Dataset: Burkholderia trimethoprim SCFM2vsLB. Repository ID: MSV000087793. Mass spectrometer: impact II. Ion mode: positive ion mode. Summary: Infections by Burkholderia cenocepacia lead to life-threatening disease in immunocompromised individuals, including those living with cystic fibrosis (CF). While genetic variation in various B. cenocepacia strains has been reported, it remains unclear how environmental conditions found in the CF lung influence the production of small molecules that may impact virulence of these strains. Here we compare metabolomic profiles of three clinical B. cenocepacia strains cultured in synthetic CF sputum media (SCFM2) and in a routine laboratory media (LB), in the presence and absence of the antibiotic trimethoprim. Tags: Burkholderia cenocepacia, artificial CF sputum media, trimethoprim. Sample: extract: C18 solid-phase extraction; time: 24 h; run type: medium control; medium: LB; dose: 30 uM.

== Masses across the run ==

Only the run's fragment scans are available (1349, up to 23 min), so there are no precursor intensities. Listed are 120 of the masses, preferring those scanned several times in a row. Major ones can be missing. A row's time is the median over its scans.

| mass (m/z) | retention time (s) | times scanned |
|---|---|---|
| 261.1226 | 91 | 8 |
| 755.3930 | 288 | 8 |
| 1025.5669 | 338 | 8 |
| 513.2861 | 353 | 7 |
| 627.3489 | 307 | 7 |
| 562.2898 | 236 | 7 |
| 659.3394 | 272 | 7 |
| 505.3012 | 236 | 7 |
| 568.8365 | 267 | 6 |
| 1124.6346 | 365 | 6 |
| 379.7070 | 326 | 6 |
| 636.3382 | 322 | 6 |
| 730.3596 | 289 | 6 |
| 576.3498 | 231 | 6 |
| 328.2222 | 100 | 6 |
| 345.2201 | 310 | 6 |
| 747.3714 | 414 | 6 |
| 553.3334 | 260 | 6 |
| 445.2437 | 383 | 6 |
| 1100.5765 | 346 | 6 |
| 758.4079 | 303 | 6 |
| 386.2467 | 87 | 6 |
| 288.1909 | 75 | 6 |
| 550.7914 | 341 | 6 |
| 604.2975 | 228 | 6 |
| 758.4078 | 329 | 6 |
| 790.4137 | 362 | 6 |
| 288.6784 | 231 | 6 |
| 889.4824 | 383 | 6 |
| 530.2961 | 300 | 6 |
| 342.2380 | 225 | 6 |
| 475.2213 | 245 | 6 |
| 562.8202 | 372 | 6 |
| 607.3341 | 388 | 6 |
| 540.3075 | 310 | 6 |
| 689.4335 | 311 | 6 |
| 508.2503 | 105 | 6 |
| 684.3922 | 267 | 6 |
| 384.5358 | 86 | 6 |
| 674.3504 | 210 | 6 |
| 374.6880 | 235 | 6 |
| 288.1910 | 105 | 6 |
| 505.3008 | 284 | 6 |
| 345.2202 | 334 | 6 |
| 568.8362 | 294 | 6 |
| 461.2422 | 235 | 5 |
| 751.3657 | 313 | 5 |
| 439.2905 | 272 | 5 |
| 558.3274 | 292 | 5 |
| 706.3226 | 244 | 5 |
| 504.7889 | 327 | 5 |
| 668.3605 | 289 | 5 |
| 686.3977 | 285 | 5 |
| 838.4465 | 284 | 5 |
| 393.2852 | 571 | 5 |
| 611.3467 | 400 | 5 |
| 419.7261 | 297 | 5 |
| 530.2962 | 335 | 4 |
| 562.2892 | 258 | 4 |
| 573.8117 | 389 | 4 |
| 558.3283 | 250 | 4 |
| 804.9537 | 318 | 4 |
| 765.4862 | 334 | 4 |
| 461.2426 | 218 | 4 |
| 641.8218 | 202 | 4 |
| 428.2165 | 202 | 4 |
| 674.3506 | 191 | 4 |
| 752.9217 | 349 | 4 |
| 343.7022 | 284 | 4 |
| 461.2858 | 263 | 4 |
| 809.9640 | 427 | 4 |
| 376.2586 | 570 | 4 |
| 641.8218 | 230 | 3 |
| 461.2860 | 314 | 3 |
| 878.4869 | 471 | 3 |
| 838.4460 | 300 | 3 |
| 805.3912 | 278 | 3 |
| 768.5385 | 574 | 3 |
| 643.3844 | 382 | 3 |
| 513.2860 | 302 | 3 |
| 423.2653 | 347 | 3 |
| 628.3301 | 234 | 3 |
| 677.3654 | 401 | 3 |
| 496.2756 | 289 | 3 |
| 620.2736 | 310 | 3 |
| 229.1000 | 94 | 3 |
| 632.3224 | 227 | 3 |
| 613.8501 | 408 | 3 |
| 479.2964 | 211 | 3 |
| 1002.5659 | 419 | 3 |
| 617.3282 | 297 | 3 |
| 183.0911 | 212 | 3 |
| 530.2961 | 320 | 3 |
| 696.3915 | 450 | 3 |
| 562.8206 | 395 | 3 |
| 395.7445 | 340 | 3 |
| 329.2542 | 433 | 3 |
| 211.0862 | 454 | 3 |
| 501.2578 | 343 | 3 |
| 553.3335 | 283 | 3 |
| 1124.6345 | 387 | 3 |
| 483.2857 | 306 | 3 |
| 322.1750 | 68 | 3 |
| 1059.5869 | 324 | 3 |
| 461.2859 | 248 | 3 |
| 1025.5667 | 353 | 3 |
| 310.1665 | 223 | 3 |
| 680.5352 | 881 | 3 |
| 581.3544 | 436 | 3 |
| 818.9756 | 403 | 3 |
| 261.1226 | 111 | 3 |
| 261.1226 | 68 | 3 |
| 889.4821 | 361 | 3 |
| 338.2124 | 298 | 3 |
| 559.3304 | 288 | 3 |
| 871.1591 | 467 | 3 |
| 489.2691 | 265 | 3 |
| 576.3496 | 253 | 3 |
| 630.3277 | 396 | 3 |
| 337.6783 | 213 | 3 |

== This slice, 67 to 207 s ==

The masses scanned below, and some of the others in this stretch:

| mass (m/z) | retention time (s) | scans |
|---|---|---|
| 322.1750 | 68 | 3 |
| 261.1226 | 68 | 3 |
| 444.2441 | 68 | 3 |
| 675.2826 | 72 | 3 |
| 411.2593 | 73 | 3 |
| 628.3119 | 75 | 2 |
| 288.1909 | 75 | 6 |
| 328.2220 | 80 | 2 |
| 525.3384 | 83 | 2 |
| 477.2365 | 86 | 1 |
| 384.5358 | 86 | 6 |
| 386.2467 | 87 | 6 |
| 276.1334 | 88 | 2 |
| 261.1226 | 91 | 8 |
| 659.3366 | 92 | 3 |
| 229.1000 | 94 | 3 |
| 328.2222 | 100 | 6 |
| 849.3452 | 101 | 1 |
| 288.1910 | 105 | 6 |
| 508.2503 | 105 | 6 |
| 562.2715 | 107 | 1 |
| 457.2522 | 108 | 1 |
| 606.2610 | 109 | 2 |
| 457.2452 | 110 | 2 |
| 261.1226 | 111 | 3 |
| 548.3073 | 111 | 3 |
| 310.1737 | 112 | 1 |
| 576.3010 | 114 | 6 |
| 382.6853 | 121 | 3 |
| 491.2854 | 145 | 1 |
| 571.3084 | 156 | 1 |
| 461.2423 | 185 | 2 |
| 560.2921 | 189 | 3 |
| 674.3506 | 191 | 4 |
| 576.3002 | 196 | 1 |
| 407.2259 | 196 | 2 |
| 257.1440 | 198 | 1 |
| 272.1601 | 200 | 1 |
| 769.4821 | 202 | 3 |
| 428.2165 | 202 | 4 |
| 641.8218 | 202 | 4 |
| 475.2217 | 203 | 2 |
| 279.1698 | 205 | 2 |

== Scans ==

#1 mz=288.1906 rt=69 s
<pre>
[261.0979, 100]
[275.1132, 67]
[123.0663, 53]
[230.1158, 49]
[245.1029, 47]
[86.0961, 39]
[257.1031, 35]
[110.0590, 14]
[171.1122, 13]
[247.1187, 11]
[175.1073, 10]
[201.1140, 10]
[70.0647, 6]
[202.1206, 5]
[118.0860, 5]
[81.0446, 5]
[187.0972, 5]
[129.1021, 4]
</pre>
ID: Ion formula probably C13H26N3O4+. Much of the strong signal is not assigned to this ion.

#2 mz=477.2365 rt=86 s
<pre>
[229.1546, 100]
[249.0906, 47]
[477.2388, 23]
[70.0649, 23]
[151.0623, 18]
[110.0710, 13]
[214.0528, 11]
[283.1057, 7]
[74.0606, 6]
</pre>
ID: C20H37N4O7S+; most likely C20H36N4O7S as [M+H]+. No structure assigned.
Peaks:
- m/z 70.0649 C4H8N+
- m/z 74.0606 C3H8NO+
- m/z 110.0710 C5H8N3+
- m/z 151.0623 C8H9NO2+•
- m/z 214.0528 C9H12NO3S+
- m/z 229.1546 C11H21N2O3+
- m/z 283.1057 C8H19N4O5S+
- m/z 477.2388 C20H37N4O7S+ precursor

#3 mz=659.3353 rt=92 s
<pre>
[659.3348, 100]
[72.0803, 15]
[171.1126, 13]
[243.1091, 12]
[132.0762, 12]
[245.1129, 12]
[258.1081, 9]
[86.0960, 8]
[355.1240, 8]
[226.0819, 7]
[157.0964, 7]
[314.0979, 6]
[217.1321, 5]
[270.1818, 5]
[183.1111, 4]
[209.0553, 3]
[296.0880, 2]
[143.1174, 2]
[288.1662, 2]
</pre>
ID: C27H47N8O11+; most likely C27H46N8O11 as [M+H]+. No structure assigned.
Peaks:
- m/z 72.0803 C4H10N+
- m/z 86.0960 C5H12N+
- m/z 132.0762 C4H10N3O2+
- m/z 143.1174 C7H15N2O+
- m/z 157.0964 C7H13N2O2+
- m/z 171.1126 C8H15N2O2+
- m/z 183.1111 C7H13N5O+•
- m/z 209.0553 C9H9N2O4+
- m/z 217.1321 C13H17N2O+
- m/z 226.0819 C9H12N3O4+
- m/z 288.1662 C11H22N5O4+
- m/z 659.3348 C27H47N8O11+ precursor

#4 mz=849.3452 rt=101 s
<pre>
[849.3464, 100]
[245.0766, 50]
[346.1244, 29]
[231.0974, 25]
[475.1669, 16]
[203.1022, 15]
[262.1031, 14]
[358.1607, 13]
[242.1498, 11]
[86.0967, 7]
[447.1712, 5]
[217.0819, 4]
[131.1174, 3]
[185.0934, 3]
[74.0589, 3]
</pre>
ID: By mass alone: 131.1174 C6H15N2O+, 86.0967 C5H12N+.

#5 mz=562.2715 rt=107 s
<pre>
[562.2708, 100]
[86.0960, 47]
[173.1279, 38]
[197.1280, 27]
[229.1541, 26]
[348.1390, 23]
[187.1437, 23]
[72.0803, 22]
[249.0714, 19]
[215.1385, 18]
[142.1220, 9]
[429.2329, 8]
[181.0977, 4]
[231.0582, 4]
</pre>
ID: Ion formula probably C23H40N5O11+. The call may need more than this one scan.
Peaks:
- m/z 72.0803 C4H10N+
- m/z 86.0960 C5H12N+
- m/z 142.1220 C8H16NO+
- m/z 173.1279 C8H17N2O2+
- m/z 181.0977 C9H13N2O2+
- m/z 187.1437 C9H19N2O2+
- m/z 197.1280 C10H17N2O2+
- m/z 215.1385 C10H19N2O3+
- m/z 229.1541 C11H21N2O3+
- m/z 249.0714 C8H13N2O7+
- m/z 348.1390 C13H22N3O8+
- m/z 562.2708 C23H40N5O11+ precursor

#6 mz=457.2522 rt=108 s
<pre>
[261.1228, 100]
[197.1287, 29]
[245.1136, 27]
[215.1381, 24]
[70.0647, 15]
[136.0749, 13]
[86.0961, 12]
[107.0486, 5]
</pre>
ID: By mass alone: 86.0961 C5H12N+, 70.0647 C4H8N+.

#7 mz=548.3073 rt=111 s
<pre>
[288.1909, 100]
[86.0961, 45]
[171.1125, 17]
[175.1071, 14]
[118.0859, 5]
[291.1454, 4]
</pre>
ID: By mass alone: 171.1125 C8H15N2O2+, 86.0961 C5H12N+. Candidate ion formulas, none certain: C27H42N5O7+ 0.12.

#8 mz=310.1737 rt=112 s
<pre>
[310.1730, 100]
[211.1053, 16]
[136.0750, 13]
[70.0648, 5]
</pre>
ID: Ion formula probably C13H25N3NaO4+. This ion alone may not settle the call.
Peaks:
- m/z 70.0648 C4H8N+
- m/z 136.0750 C8H10NO+
- m/z 211.1053 C8H16N2NaO3+ (loss of C5H9NO)
- m/z 310.1730 C13H25N3NaO4+ precursor

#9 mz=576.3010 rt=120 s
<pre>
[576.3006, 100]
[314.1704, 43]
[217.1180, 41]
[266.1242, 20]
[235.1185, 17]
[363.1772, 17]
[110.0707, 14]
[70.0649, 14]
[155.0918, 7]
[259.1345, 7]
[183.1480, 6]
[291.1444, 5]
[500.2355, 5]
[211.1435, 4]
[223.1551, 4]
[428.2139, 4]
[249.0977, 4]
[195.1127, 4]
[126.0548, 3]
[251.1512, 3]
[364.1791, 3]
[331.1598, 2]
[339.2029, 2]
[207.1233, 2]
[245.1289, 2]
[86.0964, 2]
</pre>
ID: By mass alone: 155.0918 C6H11N4O+, 126.0548 C6H8NO2+, 110.0707 C5H8N3+, 70.0649 C4H8N+. Candidate ion formulas, none certain: C28H42N5O8+ 0.14.

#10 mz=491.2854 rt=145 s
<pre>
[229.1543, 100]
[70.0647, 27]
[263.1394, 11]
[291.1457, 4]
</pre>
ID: [M+H]+ of C25H38N4O6; a weak lead is tyrosyl-l-valyl-l-prolyl-l-leucine, CC(C)CC(NC(=O)C1CCCN1C(=O)C(NC(=O)C(N)Cc1ccc(O)cc1)C(C)C)C(=O)O or something close to it.
Possible structures for C25H38N4O6 [M+H]+ (probability):
- 0.33 tyrosyl-l-valyl-l-prolyl-l-leucine, CC(C)CC(NC(=O)C1CCCN1C(=O)C(NC(=O)C(N)Cc1ccc(O)cc1)C(C)C)C(=O)O
- 0.04 CCC(C)C(NC(=O)C1CCCN1C(=O)C(NC(=O)C(N)Cc1ccc(O)cc1)C(C)C)C(=O)O (in silico)
- 0.63 none of these
Peaks:
- m/z 70.0647 C4H8N+
- m/z 229.1543 C11H21N2O3+
- m/z 263.1394 C14H19N2O3+

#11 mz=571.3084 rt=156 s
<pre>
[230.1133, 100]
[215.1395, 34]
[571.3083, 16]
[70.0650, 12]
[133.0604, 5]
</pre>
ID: Ion formula probably C25H43N6O9+.
Peaks:
- m/z 70.0650 C4H8N+
- m/z 133.0604 C4H9N2O3+
- m/z 230.1133 C9H16N3O4+
- m/z 571.3083 C25H43N6O9+ precursor

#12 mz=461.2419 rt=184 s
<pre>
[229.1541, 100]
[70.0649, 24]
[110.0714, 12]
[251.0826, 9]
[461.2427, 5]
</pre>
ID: Composition C20H37N4O6S+; not identified further. Likely class: Carboxylic acids and derivatives. This scan alone may not settle the call.
Peaks:
- m/z 70.0649 C4H8N+
- m/z 110.0714 C5H8N3+
- m/z 229.1541 C11H21N2O3+
- m/z 461.2427 C20H37N4O6S+ precursor

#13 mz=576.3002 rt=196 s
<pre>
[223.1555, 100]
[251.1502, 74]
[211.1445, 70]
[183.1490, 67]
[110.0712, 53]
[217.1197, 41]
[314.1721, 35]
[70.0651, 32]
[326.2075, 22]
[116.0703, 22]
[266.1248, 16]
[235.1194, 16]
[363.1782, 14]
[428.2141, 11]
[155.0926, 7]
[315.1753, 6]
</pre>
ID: By mass alone: 155.0926 C6H11N4O+, 116.0703 C5H10NO2+, 110.0712 C5H8N3+, 70.0651 C4H8N+.

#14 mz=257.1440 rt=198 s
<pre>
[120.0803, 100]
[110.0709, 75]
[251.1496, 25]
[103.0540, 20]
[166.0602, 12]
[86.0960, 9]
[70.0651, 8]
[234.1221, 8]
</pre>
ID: By mass alone: 120.0803 C8H10N+, 110.0709 C5H8N3+, 86.0960 C5H12N+, 70.0651 C4H8N+.

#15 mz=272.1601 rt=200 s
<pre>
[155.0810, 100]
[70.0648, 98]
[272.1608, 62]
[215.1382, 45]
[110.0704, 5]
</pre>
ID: Ion formula probably C12H22N3O4+.
Possible structures for C12H21N3O4 [M+H]+ (probability):
- 0.06 CCCC(NC(=O)C1CCCN1C(=O)CN)C(=O)O (in silico)
- 0.05 Gly-Pro-Val, CC(C)C(NC(=O)C1CCCN1C(=O)CN)C(=O)O
- 0.89 none of these
Peaks:
- m/z 70.0648 C4H8N+
- m/z 110.0704 C5H8N3+
- m/z 155.0810 C7H11N2O2+
- m/z 215.1382 C10H19N2O3+ (loss of C2H3NO)
- m/z 272.1608 C12H22N3O4+ precursor

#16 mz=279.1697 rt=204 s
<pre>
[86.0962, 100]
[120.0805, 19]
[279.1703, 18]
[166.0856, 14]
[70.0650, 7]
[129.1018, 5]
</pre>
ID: [M+H]+ of C15H22N2O3; probably H-Leu-Phe-OH, CC(C)CC(N)C(=O)NC(Cc1ccccc1)C(=O)O or a near isomer. Likely class: Carboxylic acids and derivatives.
Possible structures for C15H22N2O3 [M+H]+ (probability):
- 0.37 H-Leu-Phe-OH, CC(C)CC(N)C(=O)NC(Cc1ccccc1)C(=O)O
- 0.06 H-Ile-Phe, CCC(C)C(N)C(=O)NC(Cc1ccccc1)C(=O)O
- 0.57 none of these
Peaks:
- m/z 70.0650 C4H8N+
- m/z 86.0962 C5H12N+
- m/z 120.0805 C8H10N+
- m/z 129.1018 C6H13N2O+
- m/z 166.0856 C9H12NO2+
- m/z 279.1703 C15H23N2O3+ precursor

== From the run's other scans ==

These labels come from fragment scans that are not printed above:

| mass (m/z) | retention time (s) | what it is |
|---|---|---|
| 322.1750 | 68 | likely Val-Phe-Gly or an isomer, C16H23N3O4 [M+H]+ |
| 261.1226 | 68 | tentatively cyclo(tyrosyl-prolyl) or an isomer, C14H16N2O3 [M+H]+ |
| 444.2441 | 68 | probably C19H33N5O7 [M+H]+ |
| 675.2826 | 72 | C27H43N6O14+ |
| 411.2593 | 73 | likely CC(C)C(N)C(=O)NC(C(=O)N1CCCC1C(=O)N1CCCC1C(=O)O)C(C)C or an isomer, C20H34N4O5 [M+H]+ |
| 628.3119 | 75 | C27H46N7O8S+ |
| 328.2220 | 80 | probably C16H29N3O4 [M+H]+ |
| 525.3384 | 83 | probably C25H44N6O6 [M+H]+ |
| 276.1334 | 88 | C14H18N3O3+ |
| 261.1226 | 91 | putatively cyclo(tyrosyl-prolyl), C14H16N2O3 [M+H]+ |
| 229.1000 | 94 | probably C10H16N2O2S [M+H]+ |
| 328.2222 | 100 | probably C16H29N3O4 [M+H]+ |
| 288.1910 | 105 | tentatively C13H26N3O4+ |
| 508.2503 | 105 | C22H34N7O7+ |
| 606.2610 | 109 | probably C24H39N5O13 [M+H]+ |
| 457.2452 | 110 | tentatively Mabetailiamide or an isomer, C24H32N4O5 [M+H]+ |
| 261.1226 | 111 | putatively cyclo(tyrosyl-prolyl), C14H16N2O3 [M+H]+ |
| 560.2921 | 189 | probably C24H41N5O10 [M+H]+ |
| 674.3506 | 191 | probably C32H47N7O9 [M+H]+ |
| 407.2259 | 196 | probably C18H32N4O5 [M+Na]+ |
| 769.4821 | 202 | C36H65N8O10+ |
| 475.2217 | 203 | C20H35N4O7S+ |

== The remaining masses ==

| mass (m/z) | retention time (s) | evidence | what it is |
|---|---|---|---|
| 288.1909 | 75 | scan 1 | tentatively C13H26N3O4+ (the spectrum may be mixed) |
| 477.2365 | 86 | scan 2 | probably C20H36N4O7S [M+H]+ |
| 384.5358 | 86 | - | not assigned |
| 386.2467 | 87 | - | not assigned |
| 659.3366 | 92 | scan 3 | probably C27H46N8O11 [M+H]+ |
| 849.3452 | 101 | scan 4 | not assigned |
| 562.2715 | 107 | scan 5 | tentatively C23H40N5O11+ |
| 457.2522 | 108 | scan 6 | not assigned |
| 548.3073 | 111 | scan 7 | not assigned |
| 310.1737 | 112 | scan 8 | tentatively C13H25N3NaO4+ |
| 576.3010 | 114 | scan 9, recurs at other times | not assigned (perhaps background, or a peak's tail) |
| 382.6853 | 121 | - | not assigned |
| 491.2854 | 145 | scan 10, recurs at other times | tentatively tyrosyl-l-valyl-l-prolyl-l-leucine or an isomer, C25H38N4O6 [M+H]+ (perhaps background, or a peak's tail) |
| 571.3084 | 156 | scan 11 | tentatively C25H43N6O9+ |
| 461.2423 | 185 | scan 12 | probably C20H37N4O6S+ |
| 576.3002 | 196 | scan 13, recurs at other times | not assigned (perhaps background, or a peak's tail) |
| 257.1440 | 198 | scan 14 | not assigned |
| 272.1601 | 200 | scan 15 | tentatively C12H22N3O4+ |
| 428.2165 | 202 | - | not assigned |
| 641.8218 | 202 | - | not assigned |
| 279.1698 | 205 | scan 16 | likely H-Leu-Phe-OH or an isomer, C15H22N2O3 [M+H]+ |